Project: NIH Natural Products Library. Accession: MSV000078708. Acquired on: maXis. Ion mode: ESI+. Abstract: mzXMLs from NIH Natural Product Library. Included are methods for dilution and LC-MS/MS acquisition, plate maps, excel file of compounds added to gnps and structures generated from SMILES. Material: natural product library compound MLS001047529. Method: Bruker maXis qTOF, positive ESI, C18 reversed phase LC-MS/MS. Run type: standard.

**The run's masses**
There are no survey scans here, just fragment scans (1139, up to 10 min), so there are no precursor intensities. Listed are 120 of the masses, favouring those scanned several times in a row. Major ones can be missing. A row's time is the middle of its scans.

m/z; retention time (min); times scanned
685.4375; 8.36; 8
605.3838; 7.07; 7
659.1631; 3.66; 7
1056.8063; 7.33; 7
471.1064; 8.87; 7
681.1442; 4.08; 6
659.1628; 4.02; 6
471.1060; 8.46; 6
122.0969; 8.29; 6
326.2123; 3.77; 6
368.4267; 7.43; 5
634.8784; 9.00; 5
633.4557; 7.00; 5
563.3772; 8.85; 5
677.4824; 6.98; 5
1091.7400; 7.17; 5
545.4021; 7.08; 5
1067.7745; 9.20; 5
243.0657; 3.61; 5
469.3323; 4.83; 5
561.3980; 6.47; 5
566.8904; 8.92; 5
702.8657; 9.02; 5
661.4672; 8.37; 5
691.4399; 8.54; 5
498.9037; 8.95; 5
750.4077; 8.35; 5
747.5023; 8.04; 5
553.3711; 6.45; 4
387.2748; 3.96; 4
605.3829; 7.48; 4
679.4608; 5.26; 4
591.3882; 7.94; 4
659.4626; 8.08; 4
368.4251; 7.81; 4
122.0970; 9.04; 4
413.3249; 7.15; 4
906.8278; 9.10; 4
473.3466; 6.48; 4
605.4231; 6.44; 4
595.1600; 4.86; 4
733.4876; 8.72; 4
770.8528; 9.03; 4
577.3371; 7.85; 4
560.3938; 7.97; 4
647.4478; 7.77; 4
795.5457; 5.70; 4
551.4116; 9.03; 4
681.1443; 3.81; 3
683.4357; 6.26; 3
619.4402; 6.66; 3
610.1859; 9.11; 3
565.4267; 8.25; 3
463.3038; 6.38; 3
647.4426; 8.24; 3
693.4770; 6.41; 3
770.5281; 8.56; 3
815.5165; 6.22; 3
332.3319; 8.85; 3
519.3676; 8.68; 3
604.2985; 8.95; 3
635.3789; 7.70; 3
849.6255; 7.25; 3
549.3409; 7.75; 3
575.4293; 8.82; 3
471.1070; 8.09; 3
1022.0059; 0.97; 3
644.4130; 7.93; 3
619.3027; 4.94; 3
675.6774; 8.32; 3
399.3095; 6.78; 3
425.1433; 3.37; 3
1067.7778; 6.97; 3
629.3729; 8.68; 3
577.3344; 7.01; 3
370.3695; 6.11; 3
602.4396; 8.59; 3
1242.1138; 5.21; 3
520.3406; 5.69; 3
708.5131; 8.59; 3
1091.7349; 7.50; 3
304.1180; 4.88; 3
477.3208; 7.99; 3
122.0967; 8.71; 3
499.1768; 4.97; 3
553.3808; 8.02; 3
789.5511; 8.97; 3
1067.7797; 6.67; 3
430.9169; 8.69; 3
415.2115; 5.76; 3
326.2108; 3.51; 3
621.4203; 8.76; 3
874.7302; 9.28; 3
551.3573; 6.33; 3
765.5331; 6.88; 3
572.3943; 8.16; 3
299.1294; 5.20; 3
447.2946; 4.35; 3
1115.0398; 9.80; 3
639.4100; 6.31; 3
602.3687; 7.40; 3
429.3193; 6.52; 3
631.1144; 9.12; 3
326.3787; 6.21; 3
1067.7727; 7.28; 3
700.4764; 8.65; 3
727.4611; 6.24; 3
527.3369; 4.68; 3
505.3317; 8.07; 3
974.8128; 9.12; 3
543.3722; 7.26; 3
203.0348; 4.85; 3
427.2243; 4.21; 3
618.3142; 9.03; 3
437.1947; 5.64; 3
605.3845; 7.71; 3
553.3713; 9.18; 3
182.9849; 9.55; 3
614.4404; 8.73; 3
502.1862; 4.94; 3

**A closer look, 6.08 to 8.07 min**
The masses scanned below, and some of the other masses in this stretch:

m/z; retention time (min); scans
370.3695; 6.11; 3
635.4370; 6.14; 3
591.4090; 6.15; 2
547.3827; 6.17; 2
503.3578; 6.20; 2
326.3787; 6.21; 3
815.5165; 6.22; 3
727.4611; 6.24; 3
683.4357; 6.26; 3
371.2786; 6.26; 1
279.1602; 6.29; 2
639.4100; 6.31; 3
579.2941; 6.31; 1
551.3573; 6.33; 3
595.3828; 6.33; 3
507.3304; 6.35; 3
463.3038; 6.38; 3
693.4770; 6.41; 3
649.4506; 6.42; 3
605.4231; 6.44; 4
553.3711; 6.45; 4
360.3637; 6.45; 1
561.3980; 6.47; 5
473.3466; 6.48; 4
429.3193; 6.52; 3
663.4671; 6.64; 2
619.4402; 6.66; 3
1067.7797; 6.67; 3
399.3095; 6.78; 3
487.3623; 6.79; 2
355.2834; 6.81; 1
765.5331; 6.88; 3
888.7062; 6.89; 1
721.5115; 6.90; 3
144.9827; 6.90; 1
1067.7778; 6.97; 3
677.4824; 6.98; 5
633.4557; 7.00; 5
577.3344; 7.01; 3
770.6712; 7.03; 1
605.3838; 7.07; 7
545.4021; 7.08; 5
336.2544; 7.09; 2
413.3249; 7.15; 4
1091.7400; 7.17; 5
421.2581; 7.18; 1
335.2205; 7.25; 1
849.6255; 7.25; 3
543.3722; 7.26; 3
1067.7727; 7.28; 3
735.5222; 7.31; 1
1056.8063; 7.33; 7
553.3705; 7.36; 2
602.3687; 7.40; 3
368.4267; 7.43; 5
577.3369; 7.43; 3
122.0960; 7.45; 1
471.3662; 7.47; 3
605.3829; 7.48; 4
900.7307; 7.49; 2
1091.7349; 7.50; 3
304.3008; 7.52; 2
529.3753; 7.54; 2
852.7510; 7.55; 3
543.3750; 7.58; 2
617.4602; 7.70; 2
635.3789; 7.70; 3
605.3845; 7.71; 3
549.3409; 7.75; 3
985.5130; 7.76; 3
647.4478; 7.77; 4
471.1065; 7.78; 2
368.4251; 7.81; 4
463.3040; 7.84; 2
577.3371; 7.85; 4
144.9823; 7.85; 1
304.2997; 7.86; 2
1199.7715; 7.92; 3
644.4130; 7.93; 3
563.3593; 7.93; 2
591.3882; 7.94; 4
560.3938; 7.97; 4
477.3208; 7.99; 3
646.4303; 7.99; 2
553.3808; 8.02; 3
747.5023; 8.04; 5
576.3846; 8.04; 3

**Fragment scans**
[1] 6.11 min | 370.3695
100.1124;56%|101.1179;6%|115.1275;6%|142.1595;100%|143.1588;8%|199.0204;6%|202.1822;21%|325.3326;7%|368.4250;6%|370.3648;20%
Likely formula C23H47NO2 ([M+H]+, ion C23H48NO2+). Estimated probability 0.94.
Structure candidates for C23H47NO2 [M+H]+, most likely first: CCCCCCCCCCCCOC(=O)CCN(CCCC)CCCC (in silico): 0.15 | not listed: 0.85

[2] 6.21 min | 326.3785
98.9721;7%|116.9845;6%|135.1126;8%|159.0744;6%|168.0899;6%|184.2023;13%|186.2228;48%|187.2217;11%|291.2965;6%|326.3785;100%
Tentatively Didecyl-dimethylammonium, CCCCCCCCCC[N+](C)(C)CCCCCCCCCC or a related isomer (C22H48N, [M]+).

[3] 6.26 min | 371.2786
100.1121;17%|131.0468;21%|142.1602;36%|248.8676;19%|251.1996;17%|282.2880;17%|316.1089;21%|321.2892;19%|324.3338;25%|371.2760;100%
Small ions: 142.1602 C9H20N+, 100.1121 C6H14N+.

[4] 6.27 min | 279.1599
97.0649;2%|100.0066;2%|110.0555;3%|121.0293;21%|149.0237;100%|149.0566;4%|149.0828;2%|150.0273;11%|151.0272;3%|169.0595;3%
Likely formula C16H22O4 ([M+H]+, ion C16H23O4+). Estimated probability 0.87. Likely class: Benzene and substituted derivatives. A better scan would help confirm this.

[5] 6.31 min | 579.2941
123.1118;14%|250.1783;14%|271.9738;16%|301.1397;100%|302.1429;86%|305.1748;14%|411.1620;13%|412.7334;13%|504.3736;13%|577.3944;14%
Elutes with scan 4, and together they fit one molecule, C16H22O4, as [M+H]+ there and [2M+Na]+ here. The ion is then C32H44NaO8+.

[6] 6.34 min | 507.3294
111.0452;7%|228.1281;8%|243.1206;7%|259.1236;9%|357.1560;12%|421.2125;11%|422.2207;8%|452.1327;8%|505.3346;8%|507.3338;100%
Ion formula probably C29H47O7+. A better scan would help confirm this.

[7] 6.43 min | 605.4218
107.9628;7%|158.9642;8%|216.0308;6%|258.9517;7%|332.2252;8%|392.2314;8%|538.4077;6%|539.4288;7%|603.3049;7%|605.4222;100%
Ion formula probably C30H62NaO10+. This ion alone may not settle the call.

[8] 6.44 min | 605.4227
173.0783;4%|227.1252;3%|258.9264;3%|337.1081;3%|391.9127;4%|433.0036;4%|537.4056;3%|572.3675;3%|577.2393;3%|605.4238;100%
Ion formula probably C30H62NaO10+. This ion alone may not settle the call.

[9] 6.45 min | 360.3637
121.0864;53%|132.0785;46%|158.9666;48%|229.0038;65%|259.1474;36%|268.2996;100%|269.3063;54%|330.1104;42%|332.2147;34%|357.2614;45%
Tentatively Cetalkonium, CCCCCCCCCCCCCCCC[N+](C)(C)Cc1ccccc1 or a related isomer (C25H46N, [M]+). Some main peaks are unassigned, so the spectrum may be mixed.

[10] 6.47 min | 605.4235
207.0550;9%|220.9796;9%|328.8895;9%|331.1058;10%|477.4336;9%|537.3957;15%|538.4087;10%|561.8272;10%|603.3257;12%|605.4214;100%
Ion formula probably C30H62NaO10+. This ion alone may not settle the call.

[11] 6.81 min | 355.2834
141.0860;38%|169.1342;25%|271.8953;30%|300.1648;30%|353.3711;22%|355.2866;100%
Ion formula probably C21H39O4+. Some main peaks are unassigned, so the spectrum may be mixed.

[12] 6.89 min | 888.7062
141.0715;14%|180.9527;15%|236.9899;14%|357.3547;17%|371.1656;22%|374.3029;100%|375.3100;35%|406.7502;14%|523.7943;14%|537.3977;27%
Assigned ions: 537.3977 C35H53O4+, 371.1656 C25H23O3+, 357.3547 C26H45+. Ion formula probably C57H94NO6+. Estimated probability 0.59.

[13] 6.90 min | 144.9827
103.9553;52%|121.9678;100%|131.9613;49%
Reads as chromium adduct ion (CrC2H7NO3+). Estimated probability 0.86.

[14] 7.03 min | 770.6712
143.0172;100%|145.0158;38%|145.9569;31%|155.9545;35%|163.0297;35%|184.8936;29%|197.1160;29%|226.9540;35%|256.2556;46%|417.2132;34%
Ion formula probably C49H88NO5+. A better scan would help confirm this. Some main peaks are unassigned, so the spectrum may be mixed.

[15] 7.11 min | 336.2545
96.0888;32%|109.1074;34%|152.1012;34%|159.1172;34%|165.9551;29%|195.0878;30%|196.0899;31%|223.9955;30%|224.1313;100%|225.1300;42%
Candidate ion formulas, none certain: C20H34NO3+ 0.13.

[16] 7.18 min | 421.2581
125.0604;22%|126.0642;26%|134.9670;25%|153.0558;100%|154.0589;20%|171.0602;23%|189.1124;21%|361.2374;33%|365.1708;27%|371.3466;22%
Neutral losses: C2H4O2 to 361.2374. Ion formula probably C24H37O6+. Estimated probability 0.59.

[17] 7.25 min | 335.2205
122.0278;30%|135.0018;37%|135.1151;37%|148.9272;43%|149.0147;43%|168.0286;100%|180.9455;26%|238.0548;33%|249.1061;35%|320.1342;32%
The ion is C18H32NaO4+. This ion alone may not settle the call. Some main peaks are unassigned, so the spectrum may be mixed.

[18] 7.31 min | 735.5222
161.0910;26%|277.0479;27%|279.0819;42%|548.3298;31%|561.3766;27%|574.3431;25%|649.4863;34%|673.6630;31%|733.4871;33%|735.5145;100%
Small ions: 161.0910 C6H13N2O3+.

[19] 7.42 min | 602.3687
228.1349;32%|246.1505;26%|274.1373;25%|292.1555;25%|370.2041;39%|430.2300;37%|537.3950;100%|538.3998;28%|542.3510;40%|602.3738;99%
Neutral losses: C2H4O2 to 542.3510.

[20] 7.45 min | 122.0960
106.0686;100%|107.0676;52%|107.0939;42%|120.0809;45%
The ion is C8H12N+. Some main peaks are unassigned, so the spectrum may be mixed.

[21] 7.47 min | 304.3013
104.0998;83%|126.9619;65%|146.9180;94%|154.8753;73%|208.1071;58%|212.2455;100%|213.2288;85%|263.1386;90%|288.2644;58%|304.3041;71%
Ion formula probably C21H38N+. A better scan would help confirm this. Some main peaks are unassigned, so the spectrum may be mixed.

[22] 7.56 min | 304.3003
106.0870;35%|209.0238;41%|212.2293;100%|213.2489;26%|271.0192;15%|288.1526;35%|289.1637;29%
Ion formula probably C21H38N+. A better scan would help confirm this. Some main peaks are unassigned, so the spectrum may be mixed.

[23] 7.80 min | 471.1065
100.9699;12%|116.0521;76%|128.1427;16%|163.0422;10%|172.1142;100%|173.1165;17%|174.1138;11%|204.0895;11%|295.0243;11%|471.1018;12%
Small ions: 128.1427 C8H18N+. Candidate ion formulas, none certain: C19H23N2O10S+ 0.18.

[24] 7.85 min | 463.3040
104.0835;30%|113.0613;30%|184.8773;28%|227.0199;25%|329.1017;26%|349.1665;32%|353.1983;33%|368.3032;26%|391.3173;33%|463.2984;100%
Small ions: 104.0835 C3H10N3O+.

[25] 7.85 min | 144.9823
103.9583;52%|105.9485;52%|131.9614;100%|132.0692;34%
Ion formula probably C5H2N2NaS+. A better scan would help confirm this. Some main peaks are unassigned, so the spectrum may be mixed.

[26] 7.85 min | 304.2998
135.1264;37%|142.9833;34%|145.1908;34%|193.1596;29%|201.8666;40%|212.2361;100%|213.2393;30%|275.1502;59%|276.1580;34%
Ion formula probably C21H38N+. Some main peaks are unassigned, so the spectrum may be mixed.

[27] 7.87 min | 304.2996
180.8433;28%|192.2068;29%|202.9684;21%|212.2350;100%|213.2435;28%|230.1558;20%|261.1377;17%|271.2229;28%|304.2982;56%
Ion formula probably C21H38N+. Some main peaks are unassigned, so the spectrum may be mixed.

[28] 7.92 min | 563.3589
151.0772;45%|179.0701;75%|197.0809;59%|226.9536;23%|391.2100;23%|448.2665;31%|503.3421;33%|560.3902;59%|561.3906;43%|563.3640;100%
Neutral losses: C2H4O2 to 503.3421.

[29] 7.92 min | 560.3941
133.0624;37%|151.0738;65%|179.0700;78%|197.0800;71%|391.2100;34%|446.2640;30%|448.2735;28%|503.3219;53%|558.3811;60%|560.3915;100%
Ion formula probably C31H55NNaO6+. A better scan would help confirm this. Estimated probability 0.59.

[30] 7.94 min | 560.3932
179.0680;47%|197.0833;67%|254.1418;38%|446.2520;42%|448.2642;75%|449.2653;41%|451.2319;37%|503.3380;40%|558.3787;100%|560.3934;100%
Ion formula probably C31H55NNaO6+. A better scan would help confirm this.

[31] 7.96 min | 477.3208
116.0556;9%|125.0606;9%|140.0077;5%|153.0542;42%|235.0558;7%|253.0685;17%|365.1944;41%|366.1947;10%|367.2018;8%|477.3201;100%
Likely formula C26H46O6 ([M+Na]+, ion C26H46NaO6+). A better scan would help confirm this. Estimated probability 0.79.

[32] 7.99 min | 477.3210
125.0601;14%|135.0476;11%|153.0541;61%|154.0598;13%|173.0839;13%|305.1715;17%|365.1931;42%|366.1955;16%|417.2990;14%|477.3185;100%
Neutral losses: C2H4O2 to 417.2990. Likely formula C26H46O6 ([M+Na]+, ion C26H46NaO6+). A better scan would help confirm this. Estimated probability 0.83.

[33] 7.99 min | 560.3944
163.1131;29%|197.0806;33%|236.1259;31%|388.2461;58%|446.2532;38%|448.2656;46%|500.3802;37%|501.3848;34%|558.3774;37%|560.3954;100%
Neutral losses: C2H4O2 to 500.3802. Likely formula C31H55NO6 ([M+Na]+, ion C31H55NNaO6+). A better scan would help confirm this. Estimated probability 0.71.

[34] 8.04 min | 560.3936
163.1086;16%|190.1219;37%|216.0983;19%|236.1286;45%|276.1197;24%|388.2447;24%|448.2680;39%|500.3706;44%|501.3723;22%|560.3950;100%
Neutral losses: C2H4O2 to 500.3706. Likely formula C31H55NO6 ([M+Na]+, ion C31H55NNaO6+). A better scan would help confirm this. Estimated probability 0.76.

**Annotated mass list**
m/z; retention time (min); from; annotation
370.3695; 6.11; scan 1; probably C23H47NO2 [M+H]+
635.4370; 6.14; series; likely an ethoxylated polymer, in a series with steps of C2H4O
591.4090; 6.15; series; likely an ethoxylated polymer, in a series with steps of C2H4O
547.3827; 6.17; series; likely an ethoxylated polymer, in a series with steps of C2H4O
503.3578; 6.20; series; likely an ethoxylated polymer, in a series with steps of C2H4O
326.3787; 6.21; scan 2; tentatively Didecyl-dimethylammonium or an isomer, C22H48N [M]+, usually a lab contaminant
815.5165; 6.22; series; likely an ethoxylated polymer, in a series with steps of C2H4O
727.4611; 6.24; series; likely an ethoxylated polymer, in a series with steps of C2H4O
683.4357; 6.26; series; likely an ethoxylated polymer, in a series with steps of C2H4O
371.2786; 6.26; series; likely an ethoxylated polymer, in a series with steps of C2H4O
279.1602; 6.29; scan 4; probably C16H22O4 [M+H]+
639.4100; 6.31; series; likely an ethoxylated polymer, in a series with steps of C2H4O
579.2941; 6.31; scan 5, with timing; probably [2M+Na]+ of the molecule that gives 279.1602 (C16H22O4)
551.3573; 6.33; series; likely an ethoxylated polymer, in a series with steps of C2H4O
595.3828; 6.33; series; likely an ethoxylated polymer, in a series with steps of C2H4O
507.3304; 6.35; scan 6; tentatively C29H47O7+, in a PEG-type series, so probably a contaminant
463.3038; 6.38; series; likely an ethoxylated polymer, in a series with steps of C2H4O
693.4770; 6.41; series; likely an ethoxylated polymer, in a series with steps of C2H4O
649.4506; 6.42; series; likely an ethoxylated polymer, in a series with steps of C2H4O
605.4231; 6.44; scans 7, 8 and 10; tentatively C30H62NaO10+, in a PEG-type series, so probably a contaminant
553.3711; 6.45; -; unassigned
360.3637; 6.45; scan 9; tentatively Cetalkonium or an isomer, C25H46N [M]+ (the spectrum may be mixed), usually a lab contaminant
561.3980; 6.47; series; likely an ethoxylated polymer, in a series with steps of C2H4O
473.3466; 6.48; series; likely an ethoxylated polymer, in a series with steps of C2H4O
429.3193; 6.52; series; likely an ethoxylated polymer, in a series with steps of C2H4O
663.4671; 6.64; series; likely an ethoxylated polymer, in a series with steps of C2H4O
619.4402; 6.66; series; likely an ethoxylated polymer, in a series with steps of C2H4O
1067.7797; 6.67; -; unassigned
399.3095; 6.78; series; likely an ethoxylated polymer, in a series with steps of C2H4O
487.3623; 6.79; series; likely an ethoxylated polymer, in a series with steps of C2H4O
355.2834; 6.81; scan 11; tentatively C21H39O4+ (the spectrum may be mixed), in a PEG-type series, so probably a contaminant
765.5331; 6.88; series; likely an ethoxylated polymer, in a series with steps of C2H4O
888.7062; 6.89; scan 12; tentatively C57H94NO6+
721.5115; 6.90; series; likely an ethoxylated polymer, in a series with steps of C2H4O
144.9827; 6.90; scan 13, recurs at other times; probably a chromium adduct ion (perhaps background, or a peak's tail)
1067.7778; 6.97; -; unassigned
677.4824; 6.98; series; likely an ethoxylated polymer, in a series with steps of C2H4O
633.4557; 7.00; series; likely an ethoxylated polymer, in a series with steps of C2H4O
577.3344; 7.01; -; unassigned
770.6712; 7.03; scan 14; tentatively C49H88NO5+ (the spectrum may be mixed)
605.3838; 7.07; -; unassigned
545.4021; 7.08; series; likely an ethoxylated polymer, in a series with steps of C2H4O
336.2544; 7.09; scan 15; unassigned
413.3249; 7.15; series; likely an ethoxylated polymer, in a series with steps of C2H4O
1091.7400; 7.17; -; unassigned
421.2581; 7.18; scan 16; tentatively C24H37O6+
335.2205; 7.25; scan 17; probably C18H32NaO4+ (the spectrum may be mixed)
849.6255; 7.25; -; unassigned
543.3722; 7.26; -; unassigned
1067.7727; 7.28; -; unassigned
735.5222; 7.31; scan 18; unassigned
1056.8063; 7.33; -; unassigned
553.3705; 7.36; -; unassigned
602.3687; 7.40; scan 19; unassigned
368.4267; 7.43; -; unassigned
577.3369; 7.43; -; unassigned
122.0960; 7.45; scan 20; probably C8H12N+ (the spectrum may be mixed)
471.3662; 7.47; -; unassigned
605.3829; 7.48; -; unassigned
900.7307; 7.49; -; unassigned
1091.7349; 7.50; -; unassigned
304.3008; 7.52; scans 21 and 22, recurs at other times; tentatively C21H38N+ (the spectrum may be mixed) (perhaps background, or a peak's tail)
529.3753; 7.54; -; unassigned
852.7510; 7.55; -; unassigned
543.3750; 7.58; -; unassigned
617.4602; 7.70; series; likely an ethoxylated polymer, in a series with steps of C2H4O
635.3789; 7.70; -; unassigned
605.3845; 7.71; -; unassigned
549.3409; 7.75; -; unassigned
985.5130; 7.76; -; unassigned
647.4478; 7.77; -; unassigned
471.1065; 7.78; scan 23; unassigned
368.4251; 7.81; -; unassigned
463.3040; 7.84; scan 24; unassigned
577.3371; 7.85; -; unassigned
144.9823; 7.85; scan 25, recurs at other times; tentatively C5H2N2NaS+ (the spectrum may be mixed) (perhaps background, or a peak's tail)
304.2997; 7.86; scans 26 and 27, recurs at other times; tentatively C21H38N+ (the spectrum may be mixed) (perhaps background, or a peak's tail)
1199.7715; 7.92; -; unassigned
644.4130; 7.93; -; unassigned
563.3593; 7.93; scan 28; unassigned
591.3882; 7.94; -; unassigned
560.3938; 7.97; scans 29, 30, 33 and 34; probably C31H55NO6 [M+Na]+
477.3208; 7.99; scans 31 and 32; probably C26H46O6 [M+Na]+
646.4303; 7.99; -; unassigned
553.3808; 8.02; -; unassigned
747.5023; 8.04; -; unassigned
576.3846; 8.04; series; likely an ethoxylated polymer, in a series with steps of C2H4O

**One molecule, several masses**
- At 6.29 min, 2 masses probably come from one molecule, C16H22O4: 279.1602 [M+H]+ and 579.2941 [2M+Na]+.